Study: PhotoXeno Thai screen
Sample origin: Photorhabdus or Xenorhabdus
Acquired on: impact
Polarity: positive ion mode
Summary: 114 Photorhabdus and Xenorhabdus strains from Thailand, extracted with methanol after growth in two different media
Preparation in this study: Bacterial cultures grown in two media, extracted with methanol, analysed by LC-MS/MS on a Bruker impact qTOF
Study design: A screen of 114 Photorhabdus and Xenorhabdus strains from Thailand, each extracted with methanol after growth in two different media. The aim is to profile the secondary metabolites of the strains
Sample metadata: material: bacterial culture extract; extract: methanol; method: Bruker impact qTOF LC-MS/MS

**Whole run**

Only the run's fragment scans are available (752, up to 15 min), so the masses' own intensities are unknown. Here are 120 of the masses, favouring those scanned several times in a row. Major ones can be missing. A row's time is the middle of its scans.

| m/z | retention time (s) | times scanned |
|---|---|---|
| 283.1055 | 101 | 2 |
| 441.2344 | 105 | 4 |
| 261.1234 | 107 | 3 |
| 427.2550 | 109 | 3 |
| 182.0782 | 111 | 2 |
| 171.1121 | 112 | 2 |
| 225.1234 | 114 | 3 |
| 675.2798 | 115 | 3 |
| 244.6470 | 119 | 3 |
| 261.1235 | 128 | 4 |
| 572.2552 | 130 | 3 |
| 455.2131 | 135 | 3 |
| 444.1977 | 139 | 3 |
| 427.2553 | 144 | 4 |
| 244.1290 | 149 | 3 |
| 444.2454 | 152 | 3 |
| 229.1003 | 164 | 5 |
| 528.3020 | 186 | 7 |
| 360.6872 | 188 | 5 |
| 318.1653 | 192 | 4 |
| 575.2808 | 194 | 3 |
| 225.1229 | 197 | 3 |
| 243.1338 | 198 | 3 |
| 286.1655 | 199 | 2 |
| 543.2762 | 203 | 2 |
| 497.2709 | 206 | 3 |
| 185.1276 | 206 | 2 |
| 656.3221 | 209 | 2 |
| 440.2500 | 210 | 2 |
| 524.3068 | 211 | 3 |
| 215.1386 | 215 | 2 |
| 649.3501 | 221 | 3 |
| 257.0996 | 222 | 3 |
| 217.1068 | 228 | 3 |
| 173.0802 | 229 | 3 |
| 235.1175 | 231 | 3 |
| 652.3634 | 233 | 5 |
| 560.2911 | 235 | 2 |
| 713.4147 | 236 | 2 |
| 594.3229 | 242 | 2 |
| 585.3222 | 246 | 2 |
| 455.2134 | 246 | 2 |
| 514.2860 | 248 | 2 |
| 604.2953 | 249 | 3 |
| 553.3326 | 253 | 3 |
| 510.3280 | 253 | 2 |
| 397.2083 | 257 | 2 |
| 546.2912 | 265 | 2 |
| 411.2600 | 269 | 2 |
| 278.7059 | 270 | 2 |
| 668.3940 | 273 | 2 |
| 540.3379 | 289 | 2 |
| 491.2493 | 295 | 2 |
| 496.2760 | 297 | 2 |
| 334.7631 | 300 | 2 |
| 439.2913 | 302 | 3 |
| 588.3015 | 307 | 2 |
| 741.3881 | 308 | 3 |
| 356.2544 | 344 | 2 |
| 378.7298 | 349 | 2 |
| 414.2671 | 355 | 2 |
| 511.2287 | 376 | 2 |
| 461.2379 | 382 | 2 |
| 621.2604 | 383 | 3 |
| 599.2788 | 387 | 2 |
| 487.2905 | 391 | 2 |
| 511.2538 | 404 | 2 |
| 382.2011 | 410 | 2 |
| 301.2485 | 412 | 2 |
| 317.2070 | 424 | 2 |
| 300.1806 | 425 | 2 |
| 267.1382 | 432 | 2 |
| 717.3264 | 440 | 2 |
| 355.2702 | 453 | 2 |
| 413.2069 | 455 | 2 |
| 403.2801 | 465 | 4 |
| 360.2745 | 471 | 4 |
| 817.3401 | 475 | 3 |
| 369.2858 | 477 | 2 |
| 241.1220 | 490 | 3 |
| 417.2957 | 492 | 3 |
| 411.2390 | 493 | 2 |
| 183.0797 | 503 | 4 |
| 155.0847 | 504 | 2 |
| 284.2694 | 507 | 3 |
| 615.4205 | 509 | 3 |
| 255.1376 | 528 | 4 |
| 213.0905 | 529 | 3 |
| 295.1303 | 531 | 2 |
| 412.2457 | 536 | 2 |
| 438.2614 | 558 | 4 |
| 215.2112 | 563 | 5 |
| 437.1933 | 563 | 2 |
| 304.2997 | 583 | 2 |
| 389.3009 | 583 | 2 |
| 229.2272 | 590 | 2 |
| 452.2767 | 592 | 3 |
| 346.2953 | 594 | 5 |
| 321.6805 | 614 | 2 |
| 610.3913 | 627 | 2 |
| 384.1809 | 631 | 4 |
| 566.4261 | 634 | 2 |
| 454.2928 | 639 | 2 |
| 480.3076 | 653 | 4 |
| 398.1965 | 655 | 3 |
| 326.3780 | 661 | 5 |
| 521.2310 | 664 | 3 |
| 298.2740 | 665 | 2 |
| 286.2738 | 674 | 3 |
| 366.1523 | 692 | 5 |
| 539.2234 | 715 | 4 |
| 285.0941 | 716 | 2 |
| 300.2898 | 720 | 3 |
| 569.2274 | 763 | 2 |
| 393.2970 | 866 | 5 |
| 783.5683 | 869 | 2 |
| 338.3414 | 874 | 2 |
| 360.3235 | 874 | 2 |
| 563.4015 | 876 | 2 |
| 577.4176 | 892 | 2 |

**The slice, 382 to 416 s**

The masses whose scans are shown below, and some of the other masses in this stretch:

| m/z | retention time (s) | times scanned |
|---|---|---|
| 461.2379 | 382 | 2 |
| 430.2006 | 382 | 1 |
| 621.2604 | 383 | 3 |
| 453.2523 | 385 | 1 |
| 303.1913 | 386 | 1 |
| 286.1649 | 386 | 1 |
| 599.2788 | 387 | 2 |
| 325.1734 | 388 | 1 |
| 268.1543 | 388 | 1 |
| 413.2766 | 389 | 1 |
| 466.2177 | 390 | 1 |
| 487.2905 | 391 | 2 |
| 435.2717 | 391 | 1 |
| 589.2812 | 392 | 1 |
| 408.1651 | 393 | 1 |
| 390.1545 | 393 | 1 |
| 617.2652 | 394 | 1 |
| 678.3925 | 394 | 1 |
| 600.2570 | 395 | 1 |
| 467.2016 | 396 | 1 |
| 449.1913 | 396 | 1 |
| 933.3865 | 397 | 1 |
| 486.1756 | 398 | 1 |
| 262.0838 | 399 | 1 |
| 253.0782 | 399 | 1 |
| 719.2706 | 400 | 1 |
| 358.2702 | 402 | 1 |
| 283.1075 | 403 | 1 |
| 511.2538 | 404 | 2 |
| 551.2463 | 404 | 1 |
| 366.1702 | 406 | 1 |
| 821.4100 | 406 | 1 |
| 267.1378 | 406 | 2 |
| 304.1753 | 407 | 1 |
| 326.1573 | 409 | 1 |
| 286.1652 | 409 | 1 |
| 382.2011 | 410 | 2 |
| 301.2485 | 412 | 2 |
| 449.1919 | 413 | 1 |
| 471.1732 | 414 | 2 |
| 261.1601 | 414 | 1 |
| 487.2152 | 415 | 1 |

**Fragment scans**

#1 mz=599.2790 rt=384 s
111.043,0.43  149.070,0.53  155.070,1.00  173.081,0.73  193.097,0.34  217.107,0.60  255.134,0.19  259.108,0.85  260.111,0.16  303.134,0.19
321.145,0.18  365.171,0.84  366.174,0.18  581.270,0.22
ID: Ranked ion formulas (unconfirmed): C28H43N2O12+ 0.20. Losses from the precursor: H2O to 581.270.

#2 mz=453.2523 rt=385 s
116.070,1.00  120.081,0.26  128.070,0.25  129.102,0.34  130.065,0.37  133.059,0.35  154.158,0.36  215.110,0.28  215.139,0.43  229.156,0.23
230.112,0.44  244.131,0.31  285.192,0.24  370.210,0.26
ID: By mass alone: 154.158 C10H20N+, 116.070 C5H10NO2+.

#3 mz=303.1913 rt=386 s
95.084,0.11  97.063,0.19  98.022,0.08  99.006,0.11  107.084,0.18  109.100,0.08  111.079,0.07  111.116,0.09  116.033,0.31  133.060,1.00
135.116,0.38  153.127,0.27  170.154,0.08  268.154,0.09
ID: Likely formula C14H26N2O5 ([M+H]+, ion C14H27N2O5+). Likely class: Carboxylic acids and derivatives.
Annotated peaks:
95.084 C7H11+
97.063 C6H9O+
98.022 C4H4NO2+
99.006 C4H3O3+
107.084 C8H11+
109.100 C8H13+
111.079 C7H11O+
111.116 C8H15+
116.033 C4H6NO3+
133.060 C4H9N2O3+
135.116 C10H15+
153.127 C10H17O+
170.154 C10H20NO+
268.154 C14H22NO4+ (H2O + NH3 lost)

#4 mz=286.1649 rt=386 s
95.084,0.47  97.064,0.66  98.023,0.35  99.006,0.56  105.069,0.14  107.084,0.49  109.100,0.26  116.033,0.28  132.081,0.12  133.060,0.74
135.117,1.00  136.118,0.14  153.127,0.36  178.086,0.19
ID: Best ion formula, uncertain: C14H24NO5+. This ion alone may not settle the call.
Annotated peaks:
95.084 C7H11+
97.064 C6H9O+
98.023 C4H4NO2+
99.006 C4H3O3+
105.069 C8H9+
107.084 C8H11+
109.100 C8H13+
116.033 C4H6NO3+
132.081 C9H10N+
135.117 C10H15+
153.127 C10H17O+

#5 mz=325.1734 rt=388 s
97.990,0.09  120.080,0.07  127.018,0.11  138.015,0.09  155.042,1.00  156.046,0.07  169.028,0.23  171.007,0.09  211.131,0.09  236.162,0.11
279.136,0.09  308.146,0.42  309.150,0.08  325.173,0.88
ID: Appears at about the same time as scan 3, and the two masses fit one molecule, C14H26N2O5, as [M+H]+ there and [M+Na]+ here. So this ion is probably C14H26N2NaO5+.
Structure candidates for C14H26N2O5 [M+Na]+, most likely first:
3-hydroxydecanoyl asparagine, CCCCCCCC(O)CC(=O)NC(CC(N)=O)C(=O)O (in silico) (0.12)
something else (0.88)
Annotated peaks:
138.015 C4H5NNaO3+
155.042 C4H8N2NaO3+
308.146 C14H23NNaO5+ (NH3 lost)
325.173 precursor

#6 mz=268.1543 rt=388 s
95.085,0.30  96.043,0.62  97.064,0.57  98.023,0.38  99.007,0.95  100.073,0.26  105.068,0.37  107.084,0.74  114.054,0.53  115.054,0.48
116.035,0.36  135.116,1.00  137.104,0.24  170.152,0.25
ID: Ranked ion formulas (unconfirmed): C14H22NO4+ 0.57; C11H26NO4S+ 0.09. If right, neutral C14H21NO4, [M+H]+. Under C14H22NO4+: assigned ions: 170.152 C10H20NO+, 135.116 C10H15+, 116.035 C4H6NO3+, 115.054 C9H7+, 114.054 C5H8NO2+, 107.084 C8H11+, 105.068 C8H9+, 99.007 C4H3O3+, 98.023 C4H4NO2+, 97.064 C6H9O+, 96.043 C5H6NO+, 95.085 C7H11+.

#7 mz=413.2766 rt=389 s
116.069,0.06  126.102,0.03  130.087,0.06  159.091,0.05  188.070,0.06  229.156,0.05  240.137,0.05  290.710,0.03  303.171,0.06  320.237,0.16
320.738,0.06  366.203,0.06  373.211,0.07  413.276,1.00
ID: By mass alone: 116.069 C5H10NO2+.

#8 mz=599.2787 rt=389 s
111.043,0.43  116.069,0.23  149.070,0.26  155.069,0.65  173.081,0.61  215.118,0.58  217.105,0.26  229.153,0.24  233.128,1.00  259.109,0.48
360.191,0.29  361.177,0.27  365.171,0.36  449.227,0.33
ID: Ranked ion formulas (unconfirmed): C28H43N2O12+ 0.35. By mass alone: 116.069 C5H10NO2+.

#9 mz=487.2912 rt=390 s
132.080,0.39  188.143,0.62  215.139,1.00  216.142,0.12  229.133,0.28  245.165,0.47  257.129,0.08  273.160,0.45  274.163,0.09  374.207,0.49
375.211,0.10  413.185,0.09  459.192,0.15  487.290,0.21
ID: Likely formula C26H38N4O5 ([M+H]+, ion C26H39N4O5+).
Annotated peaks:
132.080 C9H10N+
188.143 C13H18N+
215.139 C10H19N2O3+
229.133 C14H17N2O+
245.165 C15H21N2O+
273.160 C16H21N2O2+
487.290 precursor

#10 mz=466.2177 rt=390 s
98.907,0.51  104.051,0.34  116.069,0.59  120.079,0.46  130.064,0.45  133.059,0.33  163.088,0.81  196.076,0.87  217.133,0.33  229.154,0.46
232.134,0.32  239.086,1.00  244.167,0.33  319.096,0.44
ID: Likely formula C22H28N2O8 ([M+NH4]+, ion C22H32N3O8+). This scan alone may not settle the call.
Structure candidates, most likely first:
CC(=O)NC1CC(=O)OC1C(O)C(=O)NC(CC(C)C)C1Cc2cccc(O)c2C(=O)O1 as [M+NH4]+ (0.31)
CC(=O)NC(CC(N)=O)C(O)C(O)C(=O)NC(CC(C)C)C1Cc2cccc(O)c2C(=O)O1 as [M+H]+ (0.11)
something else (0.58)
Annotated peaks:
104.051 C7H6N+
116.069 C5H10NO2+
130.064 C9H8N+
133.059 C4H9N2O3+
196.076 C13H10NO+
217.133 C13H17N2O+
229.154 C11H21N2O3+
232.134 C14H18NO2+
319.096 C20H15O4+

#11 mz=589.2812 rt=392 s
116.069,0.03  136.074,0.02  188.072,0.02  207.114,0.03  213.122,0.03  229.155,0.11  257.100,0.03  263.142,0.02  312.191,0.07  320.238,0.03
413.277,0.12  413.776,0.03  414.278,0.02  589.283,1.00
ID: By mass alone: 116.069 C5H10NO2+.

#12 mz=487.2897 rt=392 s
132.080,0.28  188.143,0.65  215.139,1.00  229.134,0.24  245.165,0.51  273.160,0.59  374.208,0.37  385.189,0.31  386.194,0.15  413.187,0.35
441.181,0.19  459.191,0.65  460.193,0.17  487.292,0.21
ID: Likely formula C26H38N4O5 ([M+H]+, ion C26H39N4O5+). This scan alone may not settle the call.
Annotated peaks:
132.080 C9H10N+
188.143 C13H18N+
215.139 C10H19N2O3+
229.134 C14H17N2O+
245.165 C15H21N2O+
273.160 C16H21N2O2+
385.189 C20H25N4O4+
386.194 C22H28NO5+
487.292 precursor

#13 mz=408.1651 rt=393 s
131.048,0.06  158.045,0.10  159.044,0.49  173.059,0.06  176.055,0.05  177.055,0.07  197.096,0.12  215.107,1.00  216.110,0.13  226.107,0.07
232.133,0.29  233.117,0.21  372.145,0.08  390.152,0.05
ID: Likely formula C20H25NO8 ([M+H]+, ion C20H26NO8+).
Structure candidates for C20H25NO8 [M+H]+, most likely first:
CC(C)CC(NC(=O)C(O)C1OC(=O)CC1O)C1Cc2cccc(O)c2C(=O)O1 (in silico) (0.17)
something else (0.83)
Annotated peaks:
131.048 C9H7O+
158.045 C6H8NO4+
159.044 C10H7O2+
173.059 C11H9O2+
176.055 C6H10NO5+
177.055 C10H9O3+
197.096 C14H13O+
215.107 C14H15O2+
226.107 C11H16NO4+
232.133 C14H18NO2+
233.117 C14H17O3+
372.145 C20H22NO6+ (2 H2O lost)
390.152 C20H24NO7+ (H2O lost)

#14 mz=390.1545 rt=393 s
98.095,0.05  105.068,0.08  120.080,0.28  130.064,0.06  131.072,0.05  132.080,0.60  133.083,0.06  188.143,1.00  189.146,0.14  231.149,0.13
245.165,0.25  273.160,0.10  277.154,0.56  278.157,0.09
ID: Likely formula C20H23NO7 ([M+H]+, ion C20H24NO7+). This scan alone may not settle the call.
Structure candidates for C20H23NO7 [M+H]+, most likely first:
AI-77-F, CC(C)CC(NC(=O)C(O)C1C=CC(=O)O1)C1Cc2cccc(O)c2C(=O)O1 (0.46)
something else (0.54)
Annotated peaks:
98.095 C6H12N+
105.068 C8H9+
130.064 C9H8N+
132.080 C9H10N+
188.143 C13H18N+

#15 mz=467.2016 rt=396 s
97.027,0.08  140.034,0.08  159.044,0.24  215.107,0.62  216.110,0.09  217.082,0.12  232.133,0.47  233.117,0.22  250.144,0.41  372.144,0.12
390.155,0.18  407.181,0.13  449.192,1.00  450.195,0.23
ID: Likely formula C22H30N2O9 ([M+H]+, ion C22H31N2O9+).
Annotated peaks:
97.027 C5H5O2+
140.034 C6H6NO3+
159.044 C10H7O2+
215.107 C14H15O2+
217.082 C8H13N2O5+
232.133 C14H18NO2+
233.117 C14H17O3+
250.144 C14H20NO3+
372.144 C20H22NO6+
390.155 C20H24NO7+ (C2H7NO2 lost)
407.181 C20H27N2O7+ (C2H4O2 lost)
449.192 C22H29N2O8+ (H2O lost)

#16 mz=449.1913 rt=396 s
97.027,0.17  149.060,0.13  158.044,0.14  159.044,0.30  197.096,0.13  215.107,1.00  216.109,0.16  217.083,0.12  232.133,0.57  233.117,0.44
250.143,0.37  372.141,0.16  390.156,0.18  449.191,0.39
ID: Comes out with scan 15, and the two masses fit one molecule, C22H30N2O9, as [M+H]+ there and [M+H-H2O]+ here. Going by this scan only: Tentatively CC(=O)NC1CC(=O)OC1C(O)C(=O)NC(CC(C)C)C1Cc2cccc(O)c2C(=O)O1 or a related isomer (C22H28N2O8, [M+H]+).
Structure candidates for C22H28N2O8 [M+H]+, most likely first:
CC(=O)NC1CC(=O)OC1C(O)C(=O)NC(CC(C)C)C1Cc2cccc(O)c2C(=O)O1 (0.42)
something else (0.58)
Annotated peaks:
97.027 C5H5O2+
149.060 C9H9O2+
158.044 C6H8NO4+
159.044 C10H7O2+
197.096 C14H13O+
215.107 C14H15O2+
217.083 C13H13O3+
232.133 C14H18NO2+
233.117 C14H17O3+
250.143 C14H20NO3+
372.141 C20H22NO6+ (C2H7NO2 lost)
390.156 C20H24NO7+ (C2H5NO lost)
449.191 precursor

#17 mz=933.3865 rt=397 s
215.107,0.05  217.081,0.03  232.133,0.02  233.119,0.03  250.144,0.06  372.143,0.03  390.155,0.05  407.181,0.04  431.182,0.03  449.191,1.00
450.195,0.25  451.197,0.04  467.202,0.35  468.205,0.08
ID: The ion is C44H61N4O18+.
Structure candidates for C22H30N2O9 [2M+H]+, most likely first:
CC(=O)NC(CC(=O)O)C(O)C(O)C(=O)NC(CC(C)C)C1Cc2cccc(O)c2C(=O)O1 (in silico) (0.15)
something else (0.85)
Annotated peaks:
215.107 C14H15O2+
250.144 C14H20NO3+

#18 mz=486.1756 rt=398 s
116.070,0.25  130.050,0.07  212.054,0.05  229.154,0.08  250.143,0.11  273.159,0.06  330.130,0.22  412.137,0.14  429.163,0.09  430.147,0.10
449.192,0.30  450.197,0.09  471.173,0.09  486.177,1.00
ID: By mass alone: 116.070 C5H10NO2+.

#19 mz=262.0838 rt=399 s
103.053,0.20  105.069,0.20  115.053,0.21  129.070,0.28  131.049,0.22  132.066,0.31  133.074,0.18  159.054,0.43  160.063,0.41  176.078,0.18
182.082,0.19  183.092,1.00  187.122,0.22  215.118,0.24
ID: Ranked ion formulas (unconfirmed): C9H16N3O4S+ 0.12.

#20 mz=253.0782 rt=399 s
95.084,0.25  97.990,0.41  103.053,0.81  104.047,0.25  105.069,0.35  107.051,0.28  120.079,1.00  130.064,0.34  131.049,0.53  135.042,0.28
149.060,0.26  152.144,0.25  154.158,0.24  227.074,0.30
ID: Unassigned.

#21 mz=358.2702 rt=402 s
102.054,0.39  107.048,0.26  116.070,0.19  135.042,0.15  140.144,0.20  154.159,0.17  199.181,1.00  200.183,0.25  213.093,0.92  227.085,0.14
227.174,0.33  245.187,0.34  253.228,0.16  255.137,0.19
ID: Likely formula C18H35N3O4 ([M+H]+, ion C18H36N3O4+). This scan alone may not settle the call.
Structure candidates for C18H35N3O4 [M+H]+, most likely first:
Leu-leu-leu, CC(C)CC(N)C(=O)NC(CC(C)C)C(=O)NC(CC(C)C)C(=O)O (0.14)
Ile-Ile-Ile, CCC(C)C(N)C(=O)NC(C(=O)NC(C(=O)O)C(C)CC)C(C)CC (0.03)
something else (0.83)
Annotated peaks:
102.054 C4H8NO2+
107.048 C7H7O+
116.070 C5H10NO2+
135.042 C8H7O2+
140.144 C9H18N+
154.159 C10H20N+
199.181 C11H23N2O+
227.174 C12H23N2O2+
253.228 C15H29N2O+

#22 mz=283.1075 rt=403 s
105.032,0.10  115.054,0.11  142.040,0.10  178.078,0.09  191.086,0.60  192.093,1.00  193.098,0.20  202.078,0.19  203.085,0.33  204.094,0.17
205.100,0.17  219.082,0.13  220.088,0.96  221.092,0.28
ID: Likely calcium adduct ion: CaC12H21NO4+.

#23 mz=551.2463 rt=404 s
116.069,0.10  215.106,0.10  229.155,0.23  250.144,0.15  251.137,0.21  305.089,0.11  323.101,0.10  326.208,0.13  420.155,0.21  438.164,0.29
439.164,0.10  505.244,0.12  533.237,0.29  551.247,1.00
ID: Ranked ion formulas (unconfirmed): C29H35N4O7+ 0.30. Losses from the precursor: H2O to 533.237, CH2O2 to 505.244. By mass alone: 116.069 C5H10NO2+.

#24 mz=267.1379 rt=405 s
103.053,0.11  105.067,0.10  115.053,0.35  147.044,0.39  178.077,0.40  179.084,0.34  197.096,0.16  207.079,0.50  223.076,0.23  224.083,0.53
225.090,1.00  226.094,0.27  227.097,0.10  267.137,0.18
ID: Likely calcium adduct ion: CaC15H24Na+.

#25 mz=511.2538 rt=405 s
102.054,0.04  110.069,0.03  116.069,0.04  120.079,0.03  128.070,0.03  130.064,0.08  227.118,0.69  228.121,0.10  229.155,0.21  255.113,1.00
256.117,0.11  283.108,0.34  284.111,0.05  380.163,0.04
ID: Likely formula C27H34N4O6 ([M+H]+, ion C27H35N4O6+).
Annotated peaks:
130.064 C9H8N+
227.118 C14H15N2O+
283.108 C16H15N2O3+
380.163 C26H22NO2+

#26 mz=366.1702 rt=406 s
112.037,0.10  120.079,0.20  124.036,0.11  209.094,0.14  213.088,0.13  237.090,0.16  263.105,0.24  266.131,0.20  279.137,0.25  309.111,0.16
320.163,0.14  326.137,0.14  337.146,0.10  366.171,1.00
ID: Best ion formula, uncertain: C22H24NO4+. This scan alone may not settle the call.
Annotated peaks:
112.037 C5H6NO2+
209.094 C15H13O+
213.088 C14H13O2+
237.090 C16H13O2+
263.105 C18H15O2+
279.137 C19H19O2+ (C3H5NO2 lost)
309.111 C19H17O4+ (C3H7N lost)
320.163 C21H22NO2+ (CH2O2 lost)
326.137 C19H20NO4+ (C3H4 lost)
366.171 precursor

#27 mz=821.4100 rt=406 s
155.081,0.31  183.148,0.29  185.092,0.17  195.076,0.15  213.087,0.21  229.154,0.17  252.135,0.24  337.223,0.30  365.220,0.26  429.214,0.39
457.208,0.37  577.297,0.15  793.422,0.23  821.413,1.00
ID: Likely formula C41H56N8O10 ([M+H]+, ion C41H57N8O10+).
Annotated peaks:
155.081 C7H11N2O2+
183.148 C10H19N2O+
185.092 C8H13N2O3+
195.076 C9H11N2O3+
229.154 C11H21N2O3+
793.422 C40H57N8O9+ (CO lost)
821.413 precursor

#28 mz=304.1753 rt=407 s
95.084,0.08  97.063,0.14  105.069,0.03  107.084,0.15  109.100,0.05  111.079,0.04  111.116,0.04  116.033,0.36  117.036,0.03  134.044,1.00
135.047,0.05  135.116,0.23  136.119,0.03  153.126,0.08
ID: Likely formula C14H25NO6 ([M+H]+, ion C14H26NO6+). Likely class: Carboxylic acids and derivatives.
Structure candidates for C14H25NO6 [M+H]+, most likely first:
3-hydroxydecanoyl aspartic acid, CCCCCCCC(O)CC(=O)NC(CC(=O)O)C(=O)O (in silico) (0.15)
something else (0.85)
Annotated peaks:
95.084 C7H11+
97.063 C6H9O+
107.084 C8H11+
109.100 C8H13+
116.033 C4H6NO3+
134.044 C4H8NO4+
135.116 C10H15+
153.126 C10H17O+

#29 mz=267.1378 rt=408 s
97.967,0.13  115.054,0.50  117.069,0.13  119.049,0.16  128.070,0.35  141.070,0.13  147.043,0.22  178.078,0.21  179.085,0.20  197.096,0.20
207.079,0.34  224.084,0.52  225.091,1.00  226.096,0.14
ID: Likely calcium adduct ion: CaC15H24Na+.

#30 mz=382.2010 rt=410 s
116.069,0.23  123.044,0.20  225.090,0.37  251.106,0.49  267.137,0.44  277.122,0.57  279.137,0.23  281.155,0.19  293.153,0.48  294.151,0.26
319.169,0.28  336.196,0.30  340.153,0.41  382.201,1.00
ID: Ranked ion formulas (unconfirmed): C23H28NO4+ 0.57. Under C23H28NO4+: fragment formulas: 340.153 C20H22NO4+, 336.196 C22H26NO2+, 319.169 C22H23O2+, 294.151 C19H20NO2+, 293.153 C20H21O2+, 281.155 C19H21O2+, 279.137 C19H19O2+, 277.122 C19H17O2+, 267.137 C18H19O2+, 251.106 C17H15O2+, 225.090 C15H13O2+, 123.044 C7H7O2+, 116.069 C5H10NO2+. Losses from the precursor: C3H6 to 340.153, CH2O2 to 336.196.

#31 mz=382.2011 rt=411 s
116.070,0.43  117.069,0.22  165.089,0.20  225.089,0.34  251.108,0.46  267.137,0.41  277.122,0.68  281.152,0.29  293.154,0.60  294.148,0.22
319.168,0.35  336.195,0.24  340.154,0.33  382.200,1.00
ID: Ranked ion formulas (unconfirmed): C23H28NO4+ 0.61. Under C23H28NO4+: fragment formulas: 340.154 C20H22NO4+, 336.195 C22H26NO2+, 319.168 C22H23O2+, 294.148 C19H20NO2+, 293.154 C20H21O2+, 281.152 C19H21O2+, 277.122 C19H17O2+, 267.137 C18H19O2+, 251.108 C17H15O2+, 225.089 C15H13O2+, 165.089 C10H13O2+, 117.069 C9H9+, 116.070 C5H10NO2+. Losses from the precursor: C3H6 to 340.154, CH2O2 to 336.195.

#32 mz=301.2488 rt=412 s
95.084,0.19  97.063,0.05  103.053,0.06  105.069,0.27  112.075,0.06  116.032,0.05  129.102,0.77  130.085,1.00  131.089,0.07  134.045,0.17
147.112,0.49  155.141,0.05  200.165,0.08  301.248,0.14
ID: Likely formula C16H32N2O3 ([M+H]+, ion C16H33N2O3+).
Annotated peaks:
95.084 C7H11+
97.063 C6H9O+
103.053 C8H7+
105.069 C8H9+
112.075 C6H10NO+
116.032 C4H6NO3+
129.102 C6H13N2O+
130.085 C6H12NO2+
147.112 C6H15N2O2+
155.141 C10H19O+
200.165 C11H22NO2+
301.248 precursor

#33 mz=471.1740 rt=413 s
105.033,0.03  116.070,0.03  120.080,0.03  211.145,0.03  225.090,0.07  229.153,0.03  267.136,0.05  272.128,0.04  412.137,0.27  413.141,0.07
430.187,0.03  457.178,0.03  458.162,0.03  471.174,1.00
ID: Tentatively CC(=O)NC1CC(=O)OC1C(O)C(=O)NC(CC(C)C)C1Cc2cccc(O)c2C(=O)O1 (C22H28N2O8, [M+Na]+). This scan alone may not settle the call.
Structure candidates for C22H28N2O8 [M+Na]+, most likely first:
CC(=O)NC1CC(=O)OC1C(O)C(=O)NC(CC(C)C)C1Cc2cccc(O)c2C(=O)O1 (0.57)
something else (0.43)
Annotated peaks:
105.033 C7H5O+
116.070 C5H10NO2+
272.128 C16H18NO3+
471.174 precursor

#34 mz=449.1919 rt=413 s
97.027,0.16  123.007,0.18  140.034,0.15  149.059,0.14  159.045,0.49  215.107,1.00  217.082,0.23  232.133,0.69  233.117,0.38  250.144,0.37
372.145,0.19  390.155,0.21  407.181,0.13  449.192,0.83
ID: Elutes with scan 33, and the two masses fit one molecule, C22H28N2O8, as [M+Na]+ there and [M+H]+ here. Tentatively CC(=O)NC1CC(=O)OC1C(O)C(=O)NC(CC(C)C)C1Cc2cccc(O)c2C(=O)O1 or a related isomer (C22H28N2O8, [M+H]+).
Structure candidates for C22H28N2O8 [M+H]+, most likely first:
CC(=O)NC1CC(=O)OC1C(O)C(=O)NC(CC(C)C)C1Cc2cccc(O)c2C(=O)O1 (0.42)
something else (0.58)
Annotated peaks:
97.027 C5H5O2+
140.034 C6H6NO3+
149.059 C9H9O2+
159.045 C10H7O2+
215.107 C14H15O2+
217.082 C8H13N2O5+
232.133 C14H18NO2+
233.117 C14H17O3+
250.144 C14H20NO3+
372.145 C20H22NO6+ (C2H7NO2 lost)
390.155 C20H24NO7+ (C2H5NO lost)
407.181 C20H27N2O7+ (C2H2O lost)
449.192 precursor

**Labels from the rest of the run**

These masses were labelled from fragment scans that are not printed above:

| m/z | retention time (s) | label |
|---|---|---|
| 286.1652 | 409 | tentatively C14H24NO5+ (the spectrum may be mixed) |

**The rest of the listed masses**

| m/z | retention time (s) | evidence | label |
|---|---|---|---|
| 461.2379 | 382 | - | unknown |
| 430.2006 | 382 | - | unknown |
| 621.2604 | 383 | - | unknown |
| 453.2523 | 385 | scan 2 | unknown |
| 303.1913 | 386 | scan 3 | probably C14H26N2O5 [M+H]+ |
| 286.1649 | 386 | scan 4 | tentatively C14H24NO5+ |
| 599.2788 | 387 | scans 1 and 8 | unknown |
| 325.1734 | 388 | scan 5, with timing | probably [M+Na]+ of the molecule that gives 303.1913 (C14H26N2O5) |
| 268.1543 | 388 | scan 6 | unknown |
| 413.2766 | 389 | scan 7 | unknown |
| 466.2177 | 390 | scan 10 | probably C22H28N2O8 [M+NH4]+ |
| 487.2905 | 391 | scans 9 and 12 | probably C26H38N4O5 [M+H]+ |
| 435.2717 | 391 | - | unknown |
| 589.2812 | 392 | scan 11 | unknown |
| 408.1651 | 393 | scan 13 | probably C20H25NO8 [M+H]+ |
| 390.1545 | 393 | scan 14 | probably C20H23NO7 [M+H]+ |
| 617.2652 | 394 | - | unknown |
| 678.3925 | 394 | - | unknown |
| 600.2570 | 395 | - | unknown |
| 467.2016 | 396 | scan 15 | probably C22H30N2O9 [M+H]+ |
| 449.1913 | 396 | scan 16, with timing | tentatively CC(=O)NC1CC(=O)OC1C(O)C(=O)NC(CC(C)C)C1Cc2cccc(O)c2C(=O)O1 or an isomer, C22H28N2O8 [M+H]+, though it may just be [M+H-H2O]+ of the molecule that gives 467.2016 (C22H30N2O9) |
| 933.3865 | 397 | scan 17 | C44H61N4O18+ |
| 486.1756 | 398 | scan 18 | unknown |
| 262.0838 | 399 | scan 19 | unknown |
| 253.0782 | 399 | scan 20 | unknown |
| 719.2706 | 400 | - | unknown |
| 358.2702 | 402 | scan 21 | probably C18H35N3O4 [M+H]+ |
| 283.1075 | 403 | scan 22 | probably a calcium adduct ion |
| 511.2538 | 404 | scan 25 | probably C27H34N4O6 [M+H]+ |
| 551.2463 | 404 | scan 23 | unknown |
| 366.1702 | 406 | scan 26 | tentatively C22H24NO4+ |
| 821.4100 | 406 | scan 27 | probably C41H56N8O10 [M+H]+ |
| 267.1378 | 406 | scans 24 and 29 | probably a calcium adduct ion |
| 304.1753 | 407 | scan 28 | probably C14H25NO6 [M+H]+ |
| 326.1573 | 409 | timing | probably [M+Na]+ of the molecule that gives 304.1753 (C14H25NO6) |
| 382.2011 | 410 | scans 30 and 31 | unknown |
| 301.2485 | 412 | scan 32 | probably C16H32N2O3 [M+H]+ |
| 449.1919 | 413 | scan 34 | tentatively CC(=O)NC1CC(=O)OC1C(O)C(=O)NC(CC(C)C)C1Cc2cccc(O)c2C(=O)O1 or an isomer, C22H28N2O8 [M+H]+ |
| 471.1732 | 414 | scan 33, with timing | probably [M+Na]+ of the molecule that gives 449.1919 (C22H28N2O8) |
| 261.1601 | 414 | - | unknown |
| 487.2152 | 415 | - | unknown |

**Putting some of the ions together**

- At 386 s, 2 masses probably come from one molecule, C14H26N2O5: 303.1913 [M+H]+ and 325.1734 [M+Na]+.
- At 407 s, 2 masses probably come from one molecule, C14H25NO6: 304.1753 [M+H]+ and 326.1573 [M+Na]+.
- At 413 s, 2 masses probably come from one molecule, tentatively CC(=O)NC1CC(=O)OC1C(O)C(=O)NC(CC(C)C)C1Cc2cccc(O)c2C(=O)O1 or an isomer (C22H28N2O8): 449.1919 [M+H]+ and 471.1732 [M+Na]+.